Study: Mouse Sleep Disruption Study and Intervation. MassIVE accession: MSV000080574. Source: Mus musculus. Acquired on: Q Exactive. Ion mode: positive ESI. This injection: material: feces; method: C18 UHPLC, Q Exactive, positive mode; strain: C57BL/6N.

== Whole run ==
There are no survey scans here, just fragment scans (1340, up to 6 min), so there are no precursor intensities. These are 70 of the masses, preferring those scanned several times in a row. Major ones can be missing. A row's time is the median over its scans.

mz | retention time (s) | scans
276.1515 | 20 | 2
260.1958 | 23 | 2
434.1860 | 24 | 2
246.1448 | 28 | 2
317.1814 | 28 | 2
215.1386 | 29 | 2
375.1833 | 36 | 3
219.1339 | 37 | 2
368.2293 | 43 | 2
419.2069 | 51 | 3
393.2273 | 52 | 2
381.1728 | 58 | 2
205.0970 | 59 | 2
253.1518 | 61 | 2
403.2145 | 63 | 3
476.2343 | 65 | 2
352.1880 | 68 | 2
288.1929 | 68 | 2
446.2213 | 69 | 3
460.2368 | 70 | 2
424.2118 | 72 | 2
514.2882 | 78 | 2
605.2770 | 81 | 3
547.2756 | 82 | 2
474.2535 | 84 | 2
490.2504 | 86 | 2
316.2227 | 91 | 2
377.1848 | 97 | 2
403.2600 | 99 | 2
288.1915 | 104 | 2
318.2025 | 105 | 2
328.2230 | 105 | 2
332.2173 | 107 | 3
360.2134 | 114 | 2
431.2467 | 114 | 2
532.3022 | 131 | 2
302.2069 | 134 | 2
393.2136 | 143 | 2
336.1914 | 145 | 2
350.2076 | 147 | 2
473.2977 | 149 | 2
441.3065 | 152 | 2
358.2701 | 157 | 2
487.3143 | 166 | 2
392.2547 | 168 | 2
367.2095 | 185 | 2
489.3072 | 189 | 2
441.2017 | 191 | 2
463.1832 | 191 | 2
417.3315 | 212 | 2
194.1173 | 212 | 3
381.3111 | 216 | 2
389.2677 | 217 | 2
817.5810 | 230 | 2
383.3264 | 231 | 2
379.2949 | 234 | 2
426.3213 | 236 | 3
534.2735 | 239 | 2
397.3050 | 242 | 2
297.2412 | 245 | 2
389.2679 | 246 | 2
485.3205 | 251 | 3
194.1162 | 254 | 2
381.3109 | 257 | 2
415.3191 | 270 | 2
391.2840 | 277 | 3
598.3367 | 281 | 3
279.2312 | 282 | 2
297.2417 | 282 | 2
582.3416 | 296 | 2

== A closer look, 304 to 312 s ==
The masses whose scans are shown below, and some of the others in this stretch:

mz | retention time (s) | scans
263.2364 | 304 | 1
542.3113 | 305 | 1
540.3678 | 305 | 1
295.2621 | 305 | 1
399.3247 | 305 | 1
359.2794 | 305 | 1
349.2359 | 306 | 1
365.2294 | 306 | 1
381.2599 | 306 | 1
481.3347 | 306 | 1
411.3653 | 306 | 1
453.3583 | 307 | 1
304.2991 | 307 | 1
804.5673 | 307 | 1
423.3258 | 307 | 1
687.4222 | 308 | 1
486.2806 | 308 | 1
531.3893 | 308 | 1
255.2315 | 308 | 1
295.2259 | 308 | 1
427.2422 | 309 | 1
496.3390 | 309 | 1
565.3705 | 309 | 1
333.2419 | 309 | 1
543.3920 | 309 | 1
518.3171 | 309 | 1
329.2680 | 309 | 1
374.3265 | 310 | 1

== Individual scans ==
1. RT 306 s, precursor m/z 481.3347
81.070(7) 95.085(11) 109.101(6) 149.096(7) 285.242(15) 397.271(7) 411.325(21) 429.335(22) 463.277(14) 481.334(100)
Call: Tentative composition C23H46N4NaO5+. Another ion of the same compound would help confirm this.
Peaks:
  81.070: C6H9+
  95.085: C7H11+
  109.101: C8H13+
  149.096: C10H13O+
  285.242: C17H33O3+
  397.271: C21H37N2O5+
  481.334: precursor

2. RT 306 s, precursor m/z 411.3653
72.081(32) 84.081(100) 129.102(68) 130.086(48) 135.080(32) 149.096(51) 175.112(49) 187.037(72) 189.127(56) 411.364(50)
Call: By mass alone: 149.096 C10H13O+, 84.081 C5H10N+, 72.081 C4H10N+. Possible markers: 84.081 (lysine or pipecolate immonium).

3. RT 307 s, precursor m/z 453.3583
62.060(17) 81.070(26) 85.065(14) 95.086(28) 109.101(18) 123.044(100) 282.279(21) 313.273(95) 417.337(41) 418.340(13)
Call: Losses from the precursor: 2 H2O to 417.337. By mass alone: 123.044 C7H7O2+, 109.101 C8H13+, 95.086 C7H11+, 85.065 C5H9O+, 81.070 C6H9+, 62.060 C2H8NO+.

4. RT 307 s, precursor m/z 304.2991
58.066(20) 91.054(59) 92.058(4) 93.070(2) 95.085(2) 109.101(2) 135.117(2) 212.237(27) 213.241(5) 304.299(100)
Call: Likely Benzododecinium, CCCCCCCCCCCC[N+](C)(C)Cc1ccccc1 or a close isomer (C21H38N, [M]+). Class: Benzene and substituted derivatives.
Peaks:
  58.066: C3H8N+
  91.054: C7H7+
  93.070: C7H9+
  135.117: C10H15+
  212.237: C14H30N+ (loss of C7H8)
  304.299: precursor

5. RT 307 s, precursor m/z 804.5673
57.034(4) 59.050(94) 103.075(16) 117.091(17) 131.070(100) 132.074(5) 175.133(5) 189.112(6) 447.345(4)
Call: Tentative composition C39H82NO15+.
Structure candidates for C39H78O15 [M+NH4]+, most likely first:
  CC(O)COC(C)COC(C)COC(C)COC(C)COC(C)COC(C)COC(C)COC(C)COC(C)COC(C)COC(C)COC(C)C(=O)O (in silico): 0.11
  CC(O)COC(C)COC(C)COC(C)COC(C)COC(C)COC(C)COC(C)COC(C)COC(C)COC(C)COC(C)COCCC(=O)O: 0.06
  other: 0.83
Peaks:
  59.050: C3H7O+
  103.075: C5H11O2+
  117.091: C6H13O2+
  131.070: C6H11O3+
  175.133: C9H19O3+
  189.112: C9H17O4+

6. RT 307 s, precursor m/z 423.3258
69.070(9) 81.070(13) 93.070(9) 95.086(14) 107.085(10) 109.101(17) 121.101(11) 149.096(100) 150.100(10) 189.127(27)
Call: Tentative composition C29H43O2+.
Peaks:
  69.070: C5H9+
  81.070: C6H9+
  93.070: C7H9+
  95.086: C7H11+
  107.085: C8H11+
  109.101: C8H13+
  121.101: C9H13+
  149.096: C10H13O+
  189.127: C13H17O+

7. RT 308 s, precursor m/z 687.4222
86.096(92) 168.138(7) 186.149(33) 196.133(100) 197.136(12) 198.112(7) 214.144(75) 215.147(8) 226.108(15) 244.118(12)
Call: By mass alone: 168.138 C10H18NO+, 86.096 C5H12N+.

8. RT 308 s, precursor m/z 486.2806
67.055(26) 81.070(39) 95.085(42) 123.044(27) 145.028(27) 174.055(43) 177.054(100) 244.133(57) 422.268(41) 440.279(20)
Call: Formula candidates: C21H45NO9P+ 0.16. By mass alone: 95.085 C7H11+, 81.070 C6H9+, 67.055 C5H7+.

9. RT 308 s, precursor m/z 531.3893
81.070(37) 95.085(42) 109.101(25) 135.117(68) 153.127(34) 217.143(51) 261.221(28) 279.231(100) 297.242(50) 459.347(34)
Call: C29H55O8+; most likely C29H54O8 as [M+H]+. No structure assigned.
Peaks:
  81.070: C6H9+
  95.085: C7H11+
  109.101: C8H13+
  135.117: C10H15+
  153.127: C10H17O+
  217.143: C11H21O4+
  261.221: C18H29O+
  279.231: C18H31O2+
  297.242: C18H33O3+
  459.347: C29H47O4+

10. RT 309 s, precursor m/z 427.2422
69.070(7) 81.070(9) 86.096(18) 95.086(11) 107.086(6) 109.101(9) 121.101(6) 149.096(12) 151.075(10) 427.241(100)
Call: Formula candidates: C21H35N2O7+ 0.17. By mass alone: 149.096 C10H13O+, 121.101 C9H13+, 109.101 C8H13+, 107.086 C8H11+, 95.086 C7H11+, 86.096 C5H12N+, 81.070 C6H9+, 69.070 C5H9+. Possible markers: 86.096 (leucine or isoleucine immonium).

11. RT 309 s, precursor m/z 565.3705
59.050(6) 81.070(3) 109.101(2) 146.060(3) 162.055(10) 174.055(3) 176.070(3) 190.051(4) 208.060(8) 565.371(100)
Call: By mass alone: 109.101 C8H13+, 81.070 C6H9+, 59.050 C3H7O+.

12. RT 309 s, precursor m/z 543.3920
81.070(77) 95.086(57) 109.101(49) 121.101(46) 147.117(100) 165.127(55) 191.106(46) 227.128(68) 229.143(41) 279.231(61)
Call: C30H55O8+; most likely C30H54O8 as [M+H]+. No structure assigned.
Peaks:
  81.070: C6H9+
  95.086: C7H11+
  109.101: C8H13+
  121.101: C9H13+
  147.117: C11H15+
  165.127: C11H17O+
  191.106: C12H15O2+
  227.128: C12H19O4+
  229.143: C12H21O4+
  279.231: C18H31O2+

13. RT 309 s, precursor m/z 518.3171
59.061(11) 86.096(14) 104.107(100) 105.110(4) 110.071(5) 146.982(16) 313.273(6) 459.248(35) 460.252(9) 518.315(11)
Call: Tentatively the lipid LPC 16:0 (C24H50NO7P, [M+Na]+).
Peaks:
  86.096: C5H12N+
  104.107: C5H14NO+
  146.982: C2H5NaO4P+
  313.273: C19H37O3+
  459.248: C21H41NaO7P+ (loss of C3H9N)

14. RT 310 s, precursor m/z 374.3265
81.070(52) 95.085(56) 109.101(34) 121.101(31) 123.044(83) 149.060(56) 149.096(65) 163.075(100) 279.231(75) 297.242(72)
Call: C21H44NO4+; most likely C21H40O4 as [M+NH4]+. No structure assigned.
Peaks:
  81.070: C6H9+
  95.085: C7H11+
  109.101: C8H13+
  121.101: C9H13+
  123.044: C7H7O2+
  149.096: C10H13O+
  279.231: C18H31O2+
  297.242: C18H33O3+

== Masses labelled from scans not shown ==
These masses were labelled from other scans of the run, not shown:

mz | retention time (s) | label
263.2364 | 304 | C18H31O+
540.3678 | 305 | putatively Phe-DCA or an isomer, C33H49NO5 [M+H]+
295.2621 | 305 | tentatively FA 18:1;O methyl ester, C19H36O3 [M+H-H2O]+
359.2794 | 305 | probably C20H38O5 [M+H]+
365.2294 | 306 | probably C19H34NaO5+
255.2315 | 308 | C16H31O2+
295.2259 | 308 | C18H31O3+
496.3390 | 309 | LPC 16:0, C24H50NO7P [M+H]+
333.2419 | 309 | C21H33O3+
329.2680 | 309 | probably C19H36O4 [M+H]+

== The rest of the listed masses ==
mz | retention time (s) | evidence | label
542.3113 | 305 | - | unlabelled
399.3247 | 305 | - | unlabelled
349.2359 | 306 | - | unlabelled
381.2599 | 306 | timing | probably [M+Na]+ of the molecule that gives 359.2794 (C20H38O5)
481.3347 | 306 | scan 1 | tentatively C23H46N4NaO5+
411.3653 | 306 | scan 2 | unlabelled
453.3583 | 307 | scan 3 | unlabelled
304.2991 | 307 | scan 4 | likely Benzododecinium or an isomer, C21H38N [M]+, usually a lab contaminant
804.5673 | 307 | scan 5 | tentatively C39H82NO15+
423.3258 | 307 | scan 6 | tentatively C29H43O2+
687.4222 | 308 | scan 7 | unlabelled
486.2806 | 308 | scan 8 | unlabelled
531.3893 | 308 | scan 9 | probably C29H54O8 [M+H]+
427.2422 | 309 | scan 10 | unlabelled
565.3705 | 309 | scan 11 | unlabelled
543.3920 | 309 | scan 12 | probably C30H54O8 [M+H]+
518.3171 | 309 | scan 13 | tentatively LPC 16:0, C24H50NO7P [M+Na]+
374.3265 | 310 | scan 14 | probably C21H40O4 [M+NH4]+

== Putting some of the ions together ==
- At 305 s, 2 masses probably come from one molecule, C20H38O5: 359.2794 [M+H]+ and 381.2599 [M+Na]+.